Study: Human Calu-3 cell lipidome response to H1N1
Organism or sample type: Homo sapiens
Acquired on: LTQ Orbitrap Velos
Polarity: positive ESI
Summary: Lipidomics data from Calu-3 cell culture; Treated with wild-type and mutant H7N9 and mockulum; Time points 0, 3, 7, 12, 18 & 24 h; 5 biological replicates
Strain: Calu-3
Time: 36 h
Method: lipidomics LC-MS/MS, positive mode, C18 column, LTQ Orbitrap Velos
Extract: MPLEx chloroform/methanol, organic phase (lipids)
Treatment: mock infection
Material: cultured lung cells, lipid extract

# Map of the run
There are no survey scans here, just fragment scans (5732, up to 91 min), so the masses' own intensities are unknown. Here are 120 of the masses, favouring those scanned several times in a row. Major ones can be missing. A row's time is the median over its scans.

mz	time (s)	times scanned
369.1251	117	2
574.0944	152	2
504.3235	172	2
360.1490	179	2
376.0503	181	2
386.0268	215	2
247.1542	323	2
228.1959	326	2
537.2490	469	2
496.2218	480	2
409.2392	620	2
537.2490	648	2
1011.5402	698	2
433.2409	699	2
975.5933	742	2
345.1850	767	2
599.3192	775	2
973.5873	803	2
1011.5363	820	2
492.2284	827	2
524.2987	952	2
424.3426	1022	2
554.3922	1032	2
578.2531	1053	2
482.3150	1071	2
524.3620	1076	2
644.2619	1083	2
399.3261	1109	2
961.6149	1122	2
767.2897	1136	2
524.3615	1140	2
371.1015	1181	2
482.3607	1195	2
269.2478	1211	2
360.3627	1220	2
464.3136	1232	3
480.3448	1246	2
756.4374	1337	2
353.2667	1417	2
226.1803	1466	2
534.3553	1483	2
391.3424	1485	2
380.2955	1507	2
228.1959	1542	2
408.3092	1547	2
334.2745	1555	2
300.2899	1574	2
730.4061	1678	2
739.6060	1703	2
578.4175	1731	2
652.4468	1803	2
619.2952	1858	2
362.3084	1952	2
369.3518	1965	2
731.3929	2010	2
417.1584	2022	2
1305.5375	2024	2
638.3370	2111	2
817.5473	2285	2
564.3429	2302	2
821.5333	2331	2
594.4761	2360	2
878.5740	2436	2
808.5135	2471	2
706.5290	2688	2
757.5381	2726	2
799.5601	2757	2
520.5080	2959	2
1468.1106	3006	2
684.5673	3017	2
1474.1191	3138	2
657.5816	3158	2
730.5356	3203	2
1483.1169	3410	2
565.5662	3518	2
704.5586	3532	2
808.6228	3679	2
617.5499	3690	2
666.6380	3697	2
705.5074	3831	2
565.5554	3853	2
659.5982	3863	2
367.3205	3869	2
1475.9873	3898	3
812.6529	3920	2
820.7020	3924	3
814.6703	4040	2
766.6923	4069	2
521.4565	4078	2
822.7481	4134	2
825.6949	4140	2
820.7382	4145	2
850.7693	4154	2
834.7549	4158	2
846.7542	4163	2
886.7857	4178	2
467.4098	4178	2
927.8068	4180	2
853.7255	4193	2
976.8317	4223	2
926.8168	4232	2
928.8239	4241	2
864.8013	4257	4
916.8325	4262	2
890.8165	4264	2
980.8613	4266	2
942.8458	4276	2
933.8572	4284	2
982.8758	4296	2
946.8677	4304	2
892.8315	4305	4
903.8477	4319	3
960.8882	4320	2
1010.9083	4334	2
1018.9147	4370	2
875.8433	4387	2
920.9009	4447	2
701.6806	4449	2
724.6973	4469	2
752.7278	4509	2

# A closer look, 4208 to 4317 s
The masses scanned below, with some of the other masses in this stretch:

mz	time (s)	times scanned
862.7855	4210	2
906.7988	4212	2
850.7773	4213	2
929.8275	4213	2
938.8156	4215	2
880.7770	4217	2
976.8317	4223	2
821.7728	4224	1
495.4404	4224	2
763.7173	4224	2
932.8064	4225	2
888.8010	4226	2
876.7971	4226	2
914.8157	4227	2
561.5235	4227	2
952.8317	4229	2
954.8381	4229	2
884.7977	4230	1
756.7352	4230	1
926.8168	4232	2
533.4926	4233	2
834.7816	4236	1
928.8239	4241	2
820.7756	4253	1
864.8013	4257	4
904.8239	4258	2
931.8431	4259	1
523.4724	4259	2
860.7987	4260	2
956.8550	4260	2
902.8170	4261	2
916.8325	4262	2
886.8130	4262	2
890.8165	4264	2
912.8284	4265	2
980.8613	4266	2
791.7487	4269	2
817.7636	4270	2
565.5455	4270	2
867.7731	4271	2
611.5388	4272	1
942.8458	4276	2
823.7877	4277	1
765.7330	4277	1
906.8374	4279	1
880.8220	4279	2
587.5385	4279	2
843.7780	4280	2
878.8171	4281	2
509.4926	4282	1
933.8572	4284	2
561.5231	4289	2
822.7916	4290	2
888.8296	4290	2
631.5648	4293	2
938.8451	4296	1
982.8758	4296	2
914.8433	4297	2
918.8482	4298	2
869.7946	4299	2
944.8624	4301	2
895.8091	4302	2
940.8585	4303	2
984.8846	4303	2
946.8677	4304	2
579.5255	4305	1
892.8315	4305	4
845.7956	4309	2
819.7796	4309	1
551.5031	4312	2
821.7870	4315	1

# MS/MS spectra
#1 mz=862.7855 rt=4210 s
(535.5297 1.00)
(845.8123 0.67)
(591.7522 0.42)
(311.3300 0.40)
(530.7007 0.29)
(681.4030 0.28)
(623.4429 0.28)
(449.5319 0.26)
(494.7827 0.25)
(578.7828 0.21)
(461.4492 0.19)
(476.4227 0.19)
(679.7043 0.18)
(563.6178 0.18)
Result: Best ion formula, uncertain: C54H104NO6+.

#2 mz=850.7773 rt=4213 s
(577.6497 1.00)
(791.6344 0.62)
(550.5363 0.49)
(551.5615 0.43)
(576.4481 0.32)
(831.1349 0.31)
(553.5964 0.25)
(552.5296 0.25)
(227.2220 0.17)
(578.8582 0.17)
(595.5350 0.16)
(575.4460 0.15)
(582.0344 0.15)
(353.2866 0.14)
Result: Best ion formula, uncertain: C53H102NO6+. The selected precursor is its M+2 isotope peak.

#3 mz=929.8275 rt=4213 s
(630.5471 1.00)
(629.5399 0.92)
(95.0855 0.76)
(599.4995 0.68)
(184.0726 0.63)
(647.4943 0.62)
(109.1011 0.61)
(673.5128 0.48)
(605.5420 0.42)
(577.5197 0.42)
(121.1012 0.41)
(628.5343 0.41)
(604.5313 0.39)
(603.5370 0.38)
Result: By mass alone: 121.1012 C9H13+, 109.1011 C8H13+, 95.0855 C7H11+.

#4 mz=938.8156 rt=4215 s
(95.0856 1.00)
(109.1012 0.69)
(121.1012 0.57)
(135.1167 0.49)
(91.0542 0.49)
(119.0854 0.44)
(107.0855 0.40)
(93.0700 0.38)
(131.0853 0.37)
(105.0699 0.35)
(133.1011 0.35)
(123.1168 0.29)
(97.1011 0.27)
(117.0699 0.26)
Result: Fragments: 121.1012 C9H13+, 109.1012 C8H13+, 95.0856 C7H11+. Likely formula C60H104O6 ([M+NH4]+, ion C60H108NO6+).

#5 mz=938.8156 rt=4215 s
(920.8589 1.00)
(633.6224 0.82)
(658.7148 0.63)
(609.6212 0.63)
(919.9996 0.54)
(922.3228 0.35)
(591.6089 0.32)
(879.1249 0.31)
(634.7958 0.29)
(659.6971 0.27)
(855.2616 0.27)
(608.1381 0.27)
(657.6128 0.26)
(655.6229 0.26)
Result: Assigned product ions: 655.6229 C41H83O5+, 591.6089 C40H79O2+. Best ion formula, uncertain: C60H108NO6+.

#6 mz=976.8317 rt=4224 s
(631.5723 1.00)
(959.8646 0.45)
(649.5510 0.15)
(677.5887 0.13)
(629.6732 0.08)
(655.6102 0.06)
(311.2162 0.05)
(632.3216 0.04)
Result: Ion formula C63H110NO6+; adduct and structure open. Class: Glycerolipids.

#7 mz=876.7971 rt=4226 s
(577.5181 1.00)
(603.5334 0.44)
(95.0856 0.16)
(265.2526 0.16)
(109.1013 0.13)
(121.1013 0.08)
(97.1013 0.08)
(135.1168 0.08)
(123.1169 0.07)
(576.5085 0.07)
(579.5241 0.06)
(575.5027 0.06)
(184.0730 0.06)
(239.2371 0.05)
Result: Peaks explained: 603.5334 C39H71O4+, 577.5181 C37H69O4+, 95.0856 C7H11+. triacylglycerol; TG 52:2; C55H102O6; [M+NH4]+. Only the total of carbons and double bonds is known.

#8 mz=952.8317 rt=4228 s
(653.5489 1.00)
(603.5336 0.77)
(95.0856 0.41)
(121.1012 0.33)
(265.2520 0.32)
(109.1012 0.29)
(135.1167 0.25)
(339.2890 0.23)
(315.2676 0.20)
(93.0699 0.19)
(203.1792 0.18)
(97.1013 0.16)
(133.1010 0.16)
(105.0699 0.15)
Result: Assigned ions: 653.5489 C43H73O4+, 603.5336 C39H71O4+. Level 3: TG 58:6 | C61H106O6 | [M+NH4]+.

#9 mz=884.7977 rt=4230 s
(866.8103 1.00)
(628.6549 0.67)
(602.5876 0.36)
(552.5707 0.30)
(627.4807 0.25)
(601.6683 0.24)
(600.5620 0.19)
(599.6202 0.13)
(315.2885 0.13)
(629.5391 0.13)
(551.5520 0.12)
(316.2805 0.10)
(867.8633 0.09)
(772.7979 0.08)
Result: Best ion formula, uncertain: C57H104NO5+. The selected precursor is its M+2 isotope peak.

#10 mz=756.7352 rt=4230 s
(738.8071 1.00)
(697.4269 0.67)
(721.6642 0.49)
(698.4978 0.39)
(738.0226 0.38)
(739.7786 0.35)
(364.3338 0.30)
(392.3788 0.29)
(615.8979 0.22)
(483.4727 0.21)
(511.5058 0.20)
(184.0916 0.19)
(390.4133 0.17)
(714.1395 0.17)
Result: Best ion formula, uncertain: C47H96NO5+. The selected precursor is its M+2 isotope peak.

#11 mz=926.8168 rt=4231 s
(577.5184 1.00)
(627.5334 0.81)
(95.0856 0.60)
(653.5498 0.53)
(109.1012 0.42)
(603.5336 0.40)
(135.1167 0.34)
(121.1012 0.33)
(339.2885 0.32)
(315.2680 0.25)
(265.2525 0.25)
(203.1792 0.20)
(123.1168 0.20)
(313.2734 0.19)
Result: Level 3: TG 56:5 | C59H104O6 | [M+NH4]+.

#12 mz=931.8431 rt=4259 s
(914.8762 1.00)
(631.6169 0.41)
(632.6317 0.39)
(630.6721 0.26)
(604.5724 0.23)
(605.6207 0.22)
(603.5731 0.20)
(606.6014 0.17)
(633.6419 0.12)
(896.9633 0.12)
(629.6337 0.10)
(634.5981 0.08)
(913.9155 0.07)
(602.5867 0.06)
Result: Best ion formula, uncertain: C58H111N2O6+. This ion alone may not settle the call.

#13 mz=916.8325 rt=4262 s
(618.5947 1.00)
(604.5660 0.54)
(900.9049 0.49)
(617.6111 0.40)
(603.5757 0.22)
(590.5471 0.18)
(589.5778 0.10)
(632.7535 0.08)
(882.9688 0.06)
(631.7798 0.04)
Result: Ion formula C58H110NO6+; adduct and structure open.

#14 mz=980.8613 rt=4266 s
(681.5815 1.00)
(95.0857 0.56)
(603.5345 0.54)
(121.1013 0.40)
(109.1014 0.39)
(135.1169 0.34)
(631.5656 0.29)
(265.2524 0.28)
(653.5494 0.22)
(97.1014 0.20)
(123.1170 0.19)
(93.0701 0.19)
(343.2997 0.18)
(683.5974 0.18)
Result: Assigned ions: 681.5815 C45H77O4+, 603.5345 C39H71O4+, 135.1169 C10H15+, 121.1013 C9H13+, 109.1014 C8H13+, 95.0857 C7H11+. Level 3: TG 60:6 | C63H110O6 | [M+NH4]+.

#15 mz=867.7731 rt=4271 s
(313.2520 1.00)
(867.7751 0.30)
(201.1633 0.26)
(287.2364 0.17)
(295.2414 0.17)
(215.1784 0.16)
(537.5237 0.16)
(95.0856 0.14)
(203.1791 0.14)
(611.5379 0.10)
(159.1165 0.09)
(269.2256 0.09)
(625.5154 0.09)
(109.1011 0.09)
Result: By mass alone: 159.1165 C12H15+, 109.1011 C8H13+, 95.0856 C7H11+.

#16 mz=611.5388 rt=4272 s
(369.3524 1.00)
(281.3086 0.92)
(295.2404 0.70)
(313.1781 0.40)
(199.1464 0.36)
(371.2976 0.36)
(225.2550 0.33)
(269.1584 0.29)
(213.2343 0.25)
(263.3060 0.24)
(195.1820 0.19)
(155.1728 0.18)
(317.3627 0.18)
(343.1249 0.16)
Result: Best ion formula, uncertain: C39H72NaO3+. This ion alone may not settle the call.

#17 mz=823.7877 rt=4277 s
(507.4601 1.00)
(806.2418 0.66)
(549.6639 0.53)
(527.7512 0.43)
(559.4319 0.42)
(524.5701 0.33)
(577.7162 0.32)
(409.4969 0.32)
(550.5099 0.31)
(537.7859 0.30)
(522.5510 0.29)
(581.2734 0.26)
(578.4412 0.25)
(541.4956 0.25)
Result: Best ion formula, uncertain: C51H103N2O5+. This ion alone may not settle the call.

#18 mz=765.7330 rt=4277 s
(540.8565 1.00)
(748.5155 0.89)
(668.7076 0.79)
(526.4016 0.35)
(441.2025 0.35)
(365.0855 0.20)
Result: Best ion formula, uncertain: C49H97O5+. This ion alone may not settle the call.

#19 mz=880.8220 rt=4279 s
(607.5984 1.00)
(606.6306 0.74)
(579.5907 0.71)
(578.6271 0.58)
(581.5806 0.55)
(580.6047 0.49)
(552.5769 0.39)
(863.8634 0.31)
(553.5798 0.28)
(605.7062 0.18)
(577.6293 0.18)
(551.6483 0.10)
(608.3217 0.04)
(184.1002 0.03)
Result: Best ion formula, uncertain: C55H108NO6+. The selected precursor is its M+2 isotope peak.

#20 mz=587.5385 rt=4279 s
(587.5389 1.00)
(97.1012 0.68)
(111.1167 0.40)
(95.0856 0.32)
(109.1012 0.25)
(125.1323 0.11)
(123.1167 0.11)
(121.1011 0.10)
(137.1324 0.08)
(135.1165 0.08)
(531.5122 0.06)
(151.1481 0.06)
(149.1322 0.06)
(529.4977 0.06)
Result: By mass alone: 125.1323 C9H17+, 111.1167 C8H15+, 109.1012 C8H13+, 97.1012 C7H13+, 95.0856 C7H11+. Formula candidates: C39H71O3+ 0.71. If right, neutral C39H70O3, [M+H]+.

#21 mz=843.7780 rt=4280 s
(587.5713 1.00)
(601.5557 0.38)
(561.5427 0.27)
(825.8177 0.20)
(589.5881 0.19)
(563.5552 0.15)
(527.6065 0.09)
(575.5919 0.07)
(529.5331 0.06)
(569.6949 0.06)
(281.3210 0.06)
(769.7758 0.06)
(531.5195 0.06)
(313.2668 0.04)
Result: Best ion formula, uncertain: C55H103O5+. A better scan would help confirm this.

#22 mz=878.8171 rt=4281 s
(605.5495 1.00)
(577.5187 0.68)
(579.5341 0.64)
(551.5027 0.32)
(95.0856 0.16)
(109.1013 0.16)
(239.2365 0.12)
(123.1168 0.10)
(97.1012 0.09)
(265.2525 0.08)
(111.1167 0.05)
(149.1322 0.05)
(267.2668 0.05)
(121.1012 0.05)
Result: Assigned product ions: 605.5495 C39H73O4+, 579.5341 C37H71O4+, 577.5187 C37H69O4+, 551.5027 C35H67O4+, 109.1013 C8H13+, 95.0856 C7H11+. triacylglycerol; TG 52:1; C55H104O6; [M+NH4]+.

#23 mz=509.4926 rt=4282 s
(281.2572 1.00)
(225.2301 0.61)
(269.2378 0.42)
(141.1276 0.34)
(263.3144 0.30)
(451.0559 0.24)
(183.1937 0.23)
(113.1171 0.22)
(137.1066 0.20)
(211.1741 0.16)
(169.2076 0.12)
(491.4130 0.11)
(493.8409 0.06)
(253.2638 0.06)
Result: By mass alone: 141.1276 C9H17O+, 137.1066 C8H13N2+.

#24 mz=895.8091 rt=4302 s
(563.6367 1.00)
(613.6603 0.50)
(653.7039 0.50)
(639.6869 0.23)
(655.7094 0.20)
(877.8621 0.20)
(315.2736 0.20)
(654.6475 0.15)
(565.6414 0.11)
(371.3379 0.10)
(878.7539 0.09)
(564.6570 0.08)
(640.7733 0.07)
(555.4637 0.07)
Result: Best ion formula, uncertain: C54H107N2O7+. This ion alone may not settle the call.

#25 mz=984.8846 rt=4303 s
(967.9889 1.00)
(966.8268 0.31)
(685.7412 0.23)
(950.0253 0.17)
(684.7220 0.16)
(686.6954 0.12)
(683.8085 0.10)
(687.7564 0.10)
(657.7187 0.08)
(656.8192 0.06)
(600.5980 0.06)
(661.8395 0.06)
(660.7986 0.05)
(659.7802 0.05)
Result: Best ion formula, uncertain: C63H116NO6+. The selected precursor is its M+2 isotope peak.

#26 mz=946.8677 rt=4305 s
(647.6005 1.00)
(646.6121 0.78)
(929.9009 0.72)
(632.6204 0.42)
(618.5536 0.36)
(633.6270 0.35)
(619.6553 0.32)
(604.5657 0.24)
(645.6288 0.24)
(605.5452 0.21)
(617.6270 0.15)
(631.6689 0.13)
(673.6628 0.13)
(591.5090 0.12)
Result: Best ion formula, uncertain: C60H114NO6+. The selected precursor is its M+2 isotope peak.

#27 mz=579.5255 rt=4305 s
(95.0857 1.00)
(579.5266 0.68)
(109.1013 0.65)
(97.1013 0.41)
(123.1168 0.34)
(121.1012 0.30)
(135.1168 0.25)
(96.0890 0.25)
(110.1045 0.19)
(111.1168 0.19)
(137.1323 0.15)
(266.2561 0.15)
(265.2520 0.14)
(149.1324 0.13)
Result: By mass alone: 123.1168 C9H15+, 121.1012 C9H13+, 109.1013 C8H13+, 97.1013 C7H13+, 95.0857 C7H11+. Formula candidates: C39H67N2O+ 0.11.

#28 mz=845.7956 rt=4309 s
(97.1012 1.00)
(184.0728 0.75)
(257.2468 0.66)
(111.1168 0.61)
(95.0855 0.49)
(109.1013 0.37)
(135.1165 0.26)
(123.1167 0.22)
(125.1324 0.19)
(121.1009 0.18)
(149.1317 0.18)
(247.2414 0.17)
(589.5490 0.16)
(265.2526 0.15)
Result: By mass alone: 135.1165 C10H15+, 111.1168 C8H15+, 109.1013 C8H13+, 97.1012 C7H13+, 95.0855 C7H11+.

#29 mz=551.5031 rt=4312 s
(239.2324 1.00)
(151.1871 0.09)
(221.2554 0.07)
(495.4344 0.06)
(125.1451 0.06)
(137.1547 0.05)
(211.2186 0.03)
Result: Best ion formula, uncertain: C35H67O4+.

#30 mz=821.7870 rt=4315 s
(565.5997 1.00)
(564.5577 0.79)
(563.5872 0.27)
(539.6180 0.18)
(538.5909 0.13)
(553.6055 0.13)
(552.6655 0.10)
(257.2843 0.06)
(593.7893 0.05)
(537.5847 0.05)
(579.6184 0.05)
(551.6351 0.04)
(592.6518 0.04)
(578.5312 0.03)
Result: Best ion formula, uncertain: C53H103O5+. The selected precursor is its M+2 isotope peak.

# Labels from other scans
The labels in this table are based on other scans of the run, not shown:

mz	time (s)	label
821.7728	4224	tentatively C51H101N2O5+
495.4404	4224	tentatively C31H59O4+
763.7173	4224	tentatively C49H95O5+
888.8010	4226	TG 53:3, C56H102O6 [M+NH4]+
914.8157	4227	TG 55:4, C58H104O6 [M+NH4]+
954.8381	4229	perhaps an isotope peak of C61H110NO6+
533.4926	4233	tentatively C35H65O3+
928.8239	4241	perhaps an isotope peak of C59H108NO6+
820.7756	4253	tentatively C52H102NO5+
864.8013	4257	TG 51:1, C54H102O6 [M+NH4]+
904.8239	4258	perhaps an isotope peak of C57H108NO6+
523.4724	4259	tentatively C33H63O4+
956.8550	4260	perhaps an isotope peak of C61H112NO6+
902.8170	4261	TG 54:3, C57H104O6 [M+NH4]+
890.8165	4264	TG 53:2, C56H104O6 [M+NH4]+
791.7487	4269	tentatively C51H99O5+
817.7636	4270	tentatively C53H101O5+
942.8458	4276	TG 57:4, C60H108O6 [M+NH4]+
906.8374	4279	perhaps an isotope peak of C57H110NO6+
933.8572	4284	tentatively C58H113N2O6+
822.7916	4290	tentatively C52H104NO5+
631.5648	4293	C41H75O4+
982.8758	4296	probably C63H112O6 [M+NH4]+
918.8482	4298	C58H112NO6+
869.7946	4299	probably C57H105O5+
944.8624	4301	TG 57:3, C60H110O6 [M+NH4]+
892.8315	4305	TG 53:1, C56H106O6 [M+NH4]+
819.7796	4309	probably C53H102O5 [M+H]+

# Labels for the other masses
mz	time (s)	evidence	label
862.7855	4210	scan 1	tentatively C54H104NO6+
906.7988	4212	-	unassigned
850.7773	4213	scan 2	perhaps an isotope peak of C53H102NO6+
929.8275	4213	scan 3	unassigned
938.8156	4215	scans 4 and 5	probably C60H104O6 [M+NH4]+
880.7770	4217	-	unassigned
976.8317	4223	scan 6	C63H110NO6+
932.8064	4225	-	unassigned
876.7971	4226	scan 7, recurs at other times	TG 52:2, C55H102O6 [M+NH4]+ (perhaps background, or a peak's tail)
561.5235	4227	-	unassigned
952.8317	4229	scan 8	TG 58:6, C61H106O6 [M+NH4]+
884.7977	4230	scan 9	perhaps an isotope peak of C57H104NO5+
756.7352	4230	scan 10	perhaps an isotope peak of C47H96NO5+
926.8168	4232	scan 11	TG 56:5, C59H104O6 [M+NH4]+
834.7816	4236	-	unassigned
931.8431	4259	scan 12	tentatively C58H111N2O6+
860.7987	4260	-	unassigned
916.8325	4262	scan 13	C58H110NO6+
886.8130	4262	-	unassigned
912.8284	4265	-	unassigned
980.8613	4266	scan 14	TG 60:6, C63H110O6 [M+NH4]+
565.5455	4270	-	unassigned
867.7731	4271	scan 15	unassigned
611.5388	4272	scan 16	tentatively C39H72NaO3+
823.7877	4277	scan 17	tentatively C51H103N2O5+
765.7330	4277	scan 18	tentatively C49H97O5+
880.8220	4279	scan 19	perhaps an isotope peak of C55H108NO6+
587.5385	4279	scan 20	unassigned
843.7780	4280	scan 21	tentatively C55H103O5+
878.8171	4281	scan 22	TG 52:1, C55H104O6 [M+NH4]+
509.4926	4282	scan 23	unassigned
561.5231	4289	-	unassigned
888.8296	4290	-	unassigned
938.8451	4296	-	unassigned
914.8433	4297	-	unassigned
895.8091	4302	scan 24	tentatively C54H107N2O7+
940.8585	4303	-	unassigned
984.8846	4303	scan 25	perhaps an isotope peak of C63H116NO6+
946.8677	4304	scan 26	perhaps an isotope peak of C60H114NO6+
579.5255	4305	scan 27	unassigned
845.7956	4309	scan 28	unassigned
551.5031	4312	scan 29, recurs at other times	tentatively C35H67O4+ (perhaps background, or a peak's tail)
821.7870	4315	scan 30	perhaps an isotope peak of C53H103O5+